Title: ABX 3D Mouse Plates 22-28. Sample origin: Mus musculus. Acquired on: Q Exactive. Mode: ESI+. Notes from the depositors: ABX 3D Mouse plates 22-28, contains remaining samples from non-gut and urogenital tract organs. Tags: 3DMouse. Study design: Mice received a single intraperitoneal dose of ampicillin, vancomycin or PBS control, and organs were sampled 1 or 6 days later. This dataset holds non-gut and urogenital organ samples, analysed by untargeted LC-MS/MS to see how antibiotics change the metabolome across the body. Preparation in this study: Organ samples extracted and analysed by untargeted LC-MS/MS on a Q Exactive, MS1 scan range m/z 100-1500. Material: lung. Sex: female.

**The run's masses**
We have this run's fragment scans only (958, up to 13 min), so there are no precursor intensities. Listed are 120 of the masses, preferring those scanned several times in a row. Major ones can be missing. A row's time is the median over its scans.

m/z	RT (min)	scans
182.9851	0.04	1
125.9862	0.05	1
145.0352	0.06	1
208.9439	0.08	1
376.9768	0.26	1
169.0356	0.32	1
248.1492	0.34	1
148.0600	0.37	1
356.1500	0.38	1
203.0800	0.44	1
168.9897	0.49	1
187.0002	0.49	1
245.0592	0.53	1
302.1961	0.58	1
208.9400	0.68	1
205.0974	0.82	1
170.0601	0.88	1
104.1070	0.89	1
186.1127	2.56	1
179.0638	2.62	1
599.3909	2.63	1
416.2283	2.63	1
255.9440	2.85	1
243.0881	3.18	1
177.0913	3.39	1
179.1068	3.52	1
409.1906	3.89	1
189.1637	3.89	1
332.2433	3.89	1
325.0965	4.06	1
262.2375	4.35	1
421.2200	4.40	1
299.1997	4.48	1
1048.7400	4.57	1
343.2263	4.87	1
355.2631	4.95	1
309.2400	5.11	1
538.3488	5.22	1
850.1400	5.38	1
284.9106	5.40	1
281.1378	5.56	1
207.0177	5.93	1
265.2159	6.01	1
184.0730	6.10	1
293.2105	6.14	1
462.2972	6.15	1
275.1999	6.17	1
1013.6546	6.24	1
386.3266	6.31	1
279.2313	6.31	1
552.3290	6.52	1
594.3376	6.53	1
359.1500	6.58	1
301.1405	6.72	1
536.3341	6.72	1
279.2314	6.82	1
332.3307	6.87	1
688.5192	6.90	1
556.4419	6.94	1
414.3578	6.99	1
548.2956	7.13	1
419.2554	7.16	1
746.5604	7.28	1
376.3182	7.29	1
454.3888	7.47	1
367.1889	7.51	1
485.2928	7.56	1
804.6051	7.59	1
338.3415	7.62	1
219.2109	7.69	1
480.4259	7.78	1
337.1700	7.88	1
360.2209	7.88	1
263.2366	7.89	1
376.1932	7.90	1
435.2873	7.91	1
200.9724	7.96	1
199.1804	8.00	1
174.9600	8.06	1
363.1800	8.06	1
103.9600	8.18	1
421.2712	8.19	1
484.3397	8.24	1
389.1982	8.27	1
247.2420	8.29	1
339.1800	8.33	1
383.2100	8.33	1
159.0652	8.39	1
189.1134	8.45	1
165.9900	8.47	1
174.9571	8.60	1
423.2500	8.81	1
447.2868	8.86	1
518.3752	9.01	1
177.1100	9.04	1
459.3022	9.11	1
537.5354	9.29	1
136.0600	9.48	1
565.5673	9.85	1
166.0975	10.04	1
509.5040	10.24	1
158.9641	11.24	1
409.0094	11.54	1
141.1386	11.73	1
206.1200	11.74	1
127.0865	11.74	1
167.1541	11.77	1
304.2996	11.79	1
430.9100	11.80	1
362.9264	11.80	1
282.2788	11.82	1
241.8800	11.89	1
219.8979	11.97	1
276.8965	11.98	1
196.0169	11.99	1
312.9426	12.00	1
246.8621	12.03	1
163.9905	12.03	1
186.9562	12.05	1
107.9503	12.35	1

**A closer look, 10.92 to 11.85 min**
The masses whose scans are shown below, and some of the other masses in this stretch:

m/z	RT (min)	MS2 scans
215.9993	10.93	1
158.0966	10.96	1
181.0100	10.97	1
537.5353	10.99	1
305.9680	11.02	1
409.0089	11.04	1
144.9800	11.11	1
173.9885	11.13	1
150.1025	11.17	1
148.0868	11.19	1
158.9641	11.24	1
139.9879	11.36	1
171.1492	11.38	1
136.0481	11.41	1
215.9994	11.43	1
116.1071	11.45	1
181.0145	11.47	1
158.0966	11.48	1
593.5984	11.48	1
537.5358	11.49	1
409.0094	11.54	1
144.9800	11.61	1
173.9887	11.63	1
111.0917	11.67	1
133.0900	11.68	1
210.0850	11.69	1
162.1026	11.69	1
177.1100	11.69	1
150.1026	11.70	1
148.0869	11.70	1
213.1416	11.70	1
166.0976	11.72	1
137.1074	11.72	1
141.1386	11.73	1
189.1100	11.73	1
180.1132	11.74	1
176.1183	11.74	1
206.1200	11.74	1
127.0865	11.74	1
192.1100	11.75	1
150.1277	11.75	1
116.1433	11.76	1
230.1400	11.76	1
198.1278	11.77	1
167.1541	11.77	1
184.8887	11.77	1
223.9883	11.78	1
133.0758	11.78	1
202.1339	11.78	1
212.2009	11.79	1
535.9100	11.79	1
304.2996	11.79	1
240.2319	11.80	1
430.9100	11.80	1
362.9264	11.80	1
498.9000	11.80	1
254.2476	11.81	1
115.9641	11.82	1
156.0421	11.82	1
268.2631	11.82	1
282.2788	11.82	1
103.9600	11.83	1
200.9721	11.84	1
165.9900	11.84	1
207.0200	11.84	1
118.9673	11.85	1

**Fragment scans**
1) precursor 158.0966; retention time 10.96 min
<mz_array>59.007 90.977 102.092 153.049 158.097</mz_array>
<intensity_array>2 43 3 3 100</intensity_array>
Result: Likely inorganic or metal-containing ion. This scan alone may not settle the call.

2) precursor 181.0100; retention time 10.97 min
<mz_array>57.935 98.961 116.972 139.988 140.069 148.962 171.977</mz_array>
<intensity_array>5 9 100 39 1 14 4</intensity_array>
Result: Likely inorganic or metal-containing ion.

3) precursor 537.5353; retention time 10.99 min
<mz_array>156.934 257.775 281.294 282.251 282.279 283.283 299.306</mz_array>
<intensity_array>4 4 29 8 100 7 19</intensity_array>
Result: Tentatively N-[2-(hexadecanoylamino)ethyl]hexadecanamide, CCCCCCCCCCCCCCCC(=O)NCCNC(=O)CCCCCCCCCCCCCCC or a related isomer (C34H68N2O2, [M+H]+). Likely class: Fatty Acyls.
Peaks: 299.306 C18H39N2O+ | 282.279 C18H36NO+ | 281.294 C18H37N2+

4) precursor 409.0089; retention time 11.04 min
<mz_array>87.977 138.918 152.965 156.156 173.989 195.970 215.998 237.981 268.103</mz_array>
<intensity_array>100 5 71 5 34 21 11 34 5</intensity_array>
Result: Likely inorganic or metal-containing ion.

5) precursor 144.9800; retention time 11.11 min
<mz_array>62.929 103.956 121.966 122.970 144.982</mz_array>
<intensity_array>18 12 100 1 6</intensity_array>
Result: Likely inorganic or metal-containing ion. This scan alone may not settle the call.

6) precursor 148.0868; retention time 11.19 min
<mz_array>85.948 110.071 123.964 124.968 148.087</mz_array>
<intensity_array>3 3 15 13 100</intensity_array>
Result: Ion formula C8H10N3+; adduct and structure open. This scan alone may not settle the call.

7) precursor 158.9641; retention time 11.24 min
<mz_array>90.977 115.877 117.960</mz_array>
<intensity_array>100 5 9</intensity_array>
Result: Likely salt cluster ion. This scan alone may not settle the call.

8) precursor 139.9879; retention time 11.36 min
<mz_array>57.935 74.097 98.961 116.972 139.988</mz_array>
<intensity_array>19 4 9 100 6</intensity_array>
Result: Likely inorganic or metal-containing ion.

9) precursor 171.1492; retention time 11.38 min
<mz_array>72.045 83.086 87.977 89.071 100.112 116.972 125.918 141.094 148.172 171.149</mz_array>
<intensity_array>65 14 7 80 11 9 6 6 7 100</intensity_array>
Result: Ion C9H19N2O+, likely [M+H]+ of C9H18N2O; structure open.
Peaks: 171.149 C9H19N2O+ precursor | 100.112 C6H14N+ | 89.071 C3H9N2O+ | 83.086 C6H11+ | 72.045 C3H6NO+
Chance of each structure for C9H18N2O [M+H]+: 3-Cyclohexyl-1,1-dimethylurea, CN(C)C(=O)NC1CCCCC1 0.19 | something else 0.81

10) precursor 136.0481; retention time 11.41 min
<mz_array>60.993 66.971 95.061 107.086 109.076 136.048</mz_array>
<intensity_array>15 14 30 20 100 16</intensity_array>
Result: Ion formula C4H7N3NaO+; adduct and structure open. This ion alone may not settle the call.

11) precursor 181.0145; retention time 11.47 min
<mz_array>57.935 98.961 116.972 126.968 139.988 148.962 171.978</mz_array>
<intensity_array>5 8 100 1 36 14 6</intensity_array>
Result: Likely inorganic or metal-containing ion.

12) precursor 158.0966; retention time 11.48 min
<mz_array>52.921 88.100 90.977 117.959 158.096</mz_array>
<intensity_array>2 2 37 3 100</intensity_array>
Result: Likely inorganic or metal-containing ion. This scan alone may not settle the call.

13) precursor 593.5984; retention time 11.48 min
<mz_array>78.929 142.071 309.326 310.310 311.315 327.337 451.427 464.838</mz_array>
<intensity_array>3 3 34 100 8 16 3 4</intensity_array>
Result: Likely CCCCCCCCCCCCCCCCCC(=O)NCCNC(=O)CCCCCCCCCCCCCCCCC or a close isomer (C38H76N2O2, [M+H]+). Likely class: Fatty Acyls.
Peaks: 327.337 C20H43N2O+ | 310.310 C20H40NO+ | 309.326 C20H41N2+

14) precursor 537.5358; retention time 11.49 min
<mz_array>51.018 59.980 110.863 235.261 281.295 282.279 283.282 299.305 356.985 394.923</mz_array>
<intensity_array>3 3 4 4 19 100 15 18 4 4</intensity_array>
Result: Tentatively N-[2-(hexadecanoylamino)ethyl]hexadecanamide, CCCCCCCCCCCCCCCC(=O)NCCNC(=O)CCCCCCCCCCCCCCC or a related isomer (C34H68N2O2, [M+H]+). Likely class: Fatty Acyls.
Peaks: 299.305 C18H39N2O+ | 282.279 C18H36NO+ | 281.295 C18H37N2+

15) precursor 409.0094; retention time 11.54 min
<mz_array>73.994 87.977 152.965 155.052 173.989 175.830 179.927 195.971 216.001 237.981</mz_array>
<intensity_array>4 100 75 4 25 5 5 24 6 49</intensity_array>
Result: Likely inorganic or metal-containing ion.

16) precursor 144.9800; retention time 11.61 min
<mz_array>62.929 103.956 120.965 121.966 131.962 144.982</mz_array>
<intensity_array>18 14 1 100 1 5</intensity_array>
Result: Likely inorganic or metal-containing ion. This scan alone may not settle the call.

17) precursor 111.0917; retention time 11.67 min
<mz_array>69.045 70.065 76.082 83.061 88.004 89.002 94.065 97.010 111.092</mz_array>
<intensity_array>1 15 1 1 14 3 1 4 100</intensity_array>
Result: Ion formula C6H11N2+; adduct and structure open.

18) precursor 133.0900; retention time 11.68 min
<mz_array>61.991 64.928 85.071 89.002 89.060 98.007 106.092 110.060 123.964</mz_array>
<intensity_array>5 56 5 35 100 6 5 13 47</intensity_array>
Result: Unknown.

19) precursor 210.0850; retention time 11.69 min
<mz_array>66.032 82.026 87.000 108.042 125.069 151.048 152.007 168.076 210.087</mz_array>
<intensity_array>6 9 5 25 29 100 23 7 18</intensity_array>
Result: Ion formula probably C7H13N3NaO3+.
Peaks: 210.087 C7H13N3NaO3+ precursor | 168.076 C7H10N3O2+ | 152.007 C3H3N3NaO3+ | 151.048 C5H8N2NaO2+ | 125.069 C4H10N2NaO+ | 108.042 C4H7NNaO+ | 82.026 C2H5NNaO+ | 66.032 C2H5NNa+
Chance of each structure for C7H13N3O3 [M+Na]+: CC(=O)NC(=O)NC(C)NC(C)=O (in silico) 0.17 | something else 0.83

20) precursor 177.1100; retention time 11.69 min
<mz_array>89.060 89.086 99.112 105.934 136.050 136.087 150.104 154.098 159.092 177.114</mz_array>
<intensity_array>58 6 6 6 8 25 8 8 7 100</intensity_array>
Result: The ion at 89.060 would be the monomer if this is a proton-bound dimer.

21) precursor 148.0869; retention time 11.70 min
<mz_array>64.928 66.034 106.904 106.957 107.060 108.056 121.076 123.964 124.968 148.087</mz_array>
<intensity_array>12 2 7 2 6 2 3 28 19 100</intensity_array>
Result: Ion formula probably C8H10N3+.

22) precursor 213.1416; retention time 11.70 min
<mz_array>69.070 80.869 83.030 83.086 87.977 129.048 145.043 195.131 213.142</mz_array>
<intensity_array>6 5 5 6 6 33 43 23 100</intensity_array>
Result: Losses from the precursor: H2O to 195.131. By mass alone: 83.086 C6H11+, 69.070 C5H9+.

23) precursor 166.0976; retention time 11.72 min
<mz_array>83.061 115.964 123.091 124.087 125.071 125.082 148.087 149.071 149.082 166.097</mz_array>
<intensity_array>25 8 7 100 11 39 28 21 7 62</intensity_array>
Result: Ion C8H12N3O+, likely [M+H]+ of C8H11N3O; structure open.
Peaks: 166.097 C8H12N3O+ precursor | 149.071 C8H9N2O+ | 148.087 C8H10N3+ | 125.071 C6H9N2O+ | 124.087 C6H10N3+ | 123.091 C7H11N2+ | 83.061 C4H7N2+
Chance of each structure for C8H11N3O [M+H]+: N-(2,5-dimethylpyrimidin-4-yl)acetamide, CC(=O)Nc1nc(C)ncc1C (in silico) 0.09 | CC(=O)Nc1cnc(C)nc1C (in silico) 0.04 | CC(=O)Nc1nc(C)cnc1C (in silico) 0.04 | something else 0.83

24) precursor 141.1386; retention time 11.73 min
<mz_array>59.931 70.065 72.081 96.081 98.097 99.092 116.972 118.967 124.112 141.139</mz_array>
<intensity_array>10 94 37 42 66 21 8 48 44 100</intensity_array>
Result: Ion C8H17N2+, likely [M+H]+ of C8H16N2; structure open.
Peaks: 141.139 C8H17N2+ precursor | 124.112 C8H14N+ | 99.092 C5H11N2+ | 98.097 C6H12N+ | 96.081 C6H10N+ | 72.081 C4H10N+ | 70.065 C4H8N+

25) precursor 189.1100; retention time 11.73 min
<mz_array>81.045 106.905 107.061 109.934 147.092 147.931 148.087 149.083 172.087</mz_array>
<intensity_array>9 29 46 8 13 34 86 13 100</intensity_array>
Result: By mass alone: 107.061 C6H7N2+, 81.045 C4H5N2+.

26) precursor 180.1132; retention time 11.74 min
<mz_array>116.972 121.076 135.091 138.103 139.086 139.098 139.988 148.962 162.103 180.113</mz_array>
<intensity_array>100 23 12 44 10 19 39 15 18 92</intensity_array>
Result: Ion formula probably C9H14N3O+.

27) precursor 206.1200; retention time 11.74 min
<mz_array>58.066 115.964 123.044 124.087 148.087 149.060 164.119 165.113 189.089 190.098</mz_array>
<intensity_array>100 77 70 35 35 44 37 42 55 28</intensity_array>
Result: By mass alone: 58.066 C3H8N+.

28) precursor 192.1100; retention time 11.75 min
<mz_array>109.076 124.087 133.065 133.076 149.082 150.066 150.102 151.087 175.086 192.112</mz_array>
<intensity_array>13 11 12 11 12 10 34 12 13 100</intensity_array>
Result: By mass alone: 150.102 C8H12N3+, 149.082 C7H9N4+, 124.087 C6H10N3+, 109.076 C6H9N2+.

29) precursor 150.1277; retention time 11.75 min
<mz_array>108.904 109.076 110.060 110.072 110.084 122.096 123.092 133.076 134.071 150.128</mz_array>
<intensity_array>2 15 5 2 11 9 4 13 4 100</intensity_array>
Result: Ion formula C10H16N+; adduct and structure open.

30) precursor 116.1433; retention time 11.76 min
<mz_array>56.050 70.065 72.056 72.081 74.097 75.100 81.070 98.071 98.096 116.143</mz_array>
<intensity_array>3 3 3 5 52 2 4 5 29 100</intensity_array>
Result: Ion C7H18N+, likely [M+H]+ of C7H17N; structure open. Likely class: Organonitrogen compounds. This scan alone may not settle the call.
Peaks: 116.143 C7H18N+ precursor | 74.097 C4H12N+ | 72.081 C4H10N+

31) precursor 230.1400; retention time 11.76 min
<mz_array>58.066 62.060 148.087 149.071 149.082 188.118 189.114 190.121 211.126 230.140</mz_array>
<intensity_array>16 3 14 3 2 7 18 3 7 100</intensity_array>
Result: Ion formula probably C12H16N5+.
Peaks: 230.140 C12H16N5+ precursor | 190.121 C10H14N4+• | 189.114 C10H13N4+ | 188.118 C11H14N3+ | 149.082 C7H9N4+ | 148.087 C8H10N3+ | 58.066 C3H8N+

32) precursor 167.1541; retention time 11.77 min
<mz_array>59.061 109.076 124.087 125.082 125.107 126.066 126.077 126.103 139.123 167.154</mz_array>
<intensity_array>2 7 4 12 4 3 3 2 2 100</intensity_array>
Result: Ion formula C10H19N2+; adduct and structure open. This ion alone may not settle the call.

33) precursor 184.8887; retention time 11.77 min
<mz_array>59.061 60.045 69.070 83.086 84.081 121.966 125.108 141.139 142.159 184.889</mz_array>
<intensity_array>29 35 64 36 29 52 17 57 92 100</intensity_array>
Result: Unassigned.

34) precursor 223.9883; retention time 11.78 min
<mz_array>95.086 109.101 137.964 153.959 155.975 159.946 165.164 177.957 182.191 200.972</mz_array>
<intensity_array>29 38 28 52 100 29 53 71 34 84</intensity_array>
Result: Likely inorganic or metal-containing ion.

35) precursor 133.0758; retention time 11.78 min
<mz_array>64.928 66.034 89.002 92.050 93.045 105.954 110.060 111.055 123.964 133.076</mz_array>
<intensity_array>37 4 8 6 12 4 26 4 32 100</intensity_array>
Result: Ion formula probably C8H9N2+. The call may need more than this one scan.

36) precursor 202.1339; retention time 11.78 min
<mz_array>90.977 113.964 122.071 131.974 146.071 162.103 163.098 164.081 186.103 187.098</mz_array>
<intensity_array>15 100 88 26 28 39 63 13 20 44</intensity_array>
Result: Ion formula probably C12H16N3+. This scan alone may not settle the call. Some main peaks are unassigned, so the spectrum may be mixed.

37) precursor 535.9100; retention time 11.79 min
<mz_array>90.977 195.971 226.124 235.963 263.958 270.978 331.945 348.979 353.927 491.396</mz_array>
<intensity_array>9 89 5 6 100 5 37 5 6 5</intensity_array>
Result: Likely inorganic or metal-containing ion.

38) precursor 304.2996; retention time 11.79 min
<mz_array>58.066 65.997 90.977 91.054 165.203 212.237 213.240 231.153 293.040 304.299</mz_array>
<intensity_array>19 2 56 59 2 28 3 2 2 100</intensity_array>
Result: Benzododecinium, CCCCCCCCCCCC[N+](C)(C)Cc1ccccc1 or a close isomer (C21H38N, [M]+). Likely class: Benzene and substituted derivatives. This scan alone may not settle the call.
Peaks: 304.299 C21H38N+ precursor | 212.237 C14H30N+ | 91.054 C7H7+ | 58.066 C3H8N+

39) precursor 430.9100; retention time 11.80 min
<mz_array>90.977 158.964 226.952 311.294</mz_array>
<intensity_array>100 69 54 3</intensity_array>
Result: Likely salt cluster ion.

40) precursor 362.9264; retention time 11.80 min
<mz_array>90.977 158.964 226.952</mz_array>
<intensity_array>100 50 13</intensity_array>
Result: Likely salt cluster ion.

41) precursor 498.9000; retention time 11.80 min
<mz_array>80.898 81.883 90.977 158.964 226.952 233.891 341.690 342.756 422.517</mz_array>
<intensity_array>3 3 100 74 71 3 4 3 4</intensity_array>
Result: Likely salt cluster ion.

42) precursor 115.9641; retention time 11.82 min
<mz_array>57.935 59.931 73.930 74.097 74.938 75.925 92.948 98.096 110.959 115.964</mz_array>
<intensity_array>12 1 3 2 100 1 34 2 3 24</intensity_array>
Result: Likely inorganic or metal-containing ion.

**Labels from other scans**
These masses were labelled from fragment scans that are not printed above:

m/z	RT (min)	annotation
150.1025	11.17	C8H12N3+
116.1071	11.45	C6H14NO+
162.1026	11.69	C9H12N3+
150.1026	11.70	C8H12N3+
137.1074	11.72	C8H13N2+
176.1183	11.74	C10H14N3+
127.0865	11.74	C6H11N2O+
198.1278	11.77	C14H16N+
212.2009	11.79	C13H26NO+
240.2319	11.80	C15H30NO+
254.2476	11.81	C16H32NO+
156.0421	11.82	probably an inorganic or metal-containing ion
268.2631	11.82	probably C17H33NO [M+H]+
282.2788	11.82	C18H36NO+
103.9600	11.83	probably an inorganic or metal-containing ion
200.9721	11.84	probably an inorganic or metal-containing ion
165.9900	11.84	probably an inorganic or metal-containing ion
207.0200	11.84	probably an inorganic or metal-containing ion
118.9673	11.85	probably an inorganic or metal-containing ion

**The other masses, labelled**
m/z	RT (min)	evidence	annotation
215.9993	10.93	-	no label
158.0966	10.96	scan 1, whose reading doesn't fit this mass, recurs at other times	no label (perhaps background, or a peak's tail)
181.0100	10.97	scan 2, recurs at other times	probably an inorganic or metal-containing ion (perhaps background, or a peak's tail)
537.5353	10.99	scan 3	tentatively N-[2-(hexadecanoylamino)ethyl]hexadecanamide or an isomer, C34H68N2O2 [M+H]+, usually a lab contaminant
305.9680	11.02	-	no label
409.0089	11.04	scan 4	probably an inorganic or metal-containing ion
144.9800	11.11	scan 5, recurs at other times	probably an inorganic or metal-containing ion (perhaps background, or a peak's tail)
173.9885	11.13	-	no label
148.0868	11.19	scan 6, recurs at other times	probably C8H10N3+ (perhaps background, or a peak's tail)
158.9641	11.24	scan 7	probably a salt cluster ion
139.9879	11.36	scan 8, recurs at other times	probably an inorganic or metal-containing ion (perhaps background, or a peak's tail)
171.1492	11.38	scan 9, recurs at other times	probably C9H18N2O [M+H]+ (perhaps background, or a peak's tail)
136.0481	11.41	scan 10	probably C4H7N3NaO+
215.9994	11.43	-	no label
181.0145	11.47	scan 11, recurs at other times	probably an inorganic or metal-containing ion (perhaps background, or a peak's tail)
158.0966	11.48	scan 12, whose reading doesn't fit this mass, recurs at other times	no label (perhaps background, or a peak's tail)
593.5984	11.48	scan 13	likely CCCCCCCCCCCCCCCCCC(=O)NCCNC(=O)CCCCCCCCCCCCCCCCC or an isomer, C38H76N2O2 [M+H]+, usually a lab contaminant
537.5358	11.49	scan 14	tentatively N-[2-(hexadecanoylamino)ethyl]hexadecanamide or an isomer, C34H68N2O2 [M+H]+, usually a lab contaminant
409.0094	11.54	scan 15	probably an inorganic or metal-containing ion
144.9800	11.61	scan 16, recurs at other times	probably an inorganic or metal-containing ion (perhaps background, or a peak's tail)
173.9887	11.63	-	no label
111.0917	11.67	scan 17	probably C6H11N2+
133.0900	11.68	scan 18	no label
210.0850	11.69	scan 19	tentatively C7H13N3NaO3+
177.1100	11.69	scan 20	no label
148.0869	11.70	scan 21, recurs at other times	tentatively C8H10N3+ (perhaps background, or a peak's tail)
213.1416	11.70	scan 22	no label
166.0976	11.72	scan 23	probably C8H11N3O [M+H]+
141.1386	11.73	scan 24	probably C8H16N2 [M+H]+
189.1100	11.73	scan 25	no label
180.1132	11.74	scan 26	tentatively C9H14N3O+
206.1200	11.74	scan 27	no label
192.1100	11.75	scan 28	no label
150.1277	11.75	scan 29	probably C10H16N+
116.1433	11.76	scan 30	probably C7H17N [M+H]+
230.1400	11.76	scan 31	tentatively C12H16N5+
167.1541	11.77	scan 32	probably C10H19N2+
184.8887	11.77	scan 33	no label
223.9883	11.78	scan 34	probably an inorganic or metal-containing ion
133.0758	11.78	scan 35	tentatively C8H9N2+
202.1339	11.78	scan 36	tentatively C12H16N3+ (the spectrum may be mixed)
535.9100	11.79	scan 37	probably an inorganic or metal-containing ion
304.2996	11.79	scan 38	likely Benzododecinium or an isomer, C21H38N [M]+, usually a lab contaminant
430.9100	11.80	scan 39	probably a salt cluster ion
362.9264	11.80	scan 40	probably a salt cluster ion
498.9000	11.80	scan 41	probably a salt cluster ion
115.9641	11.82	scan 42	probably an inorganic or metal-containing ion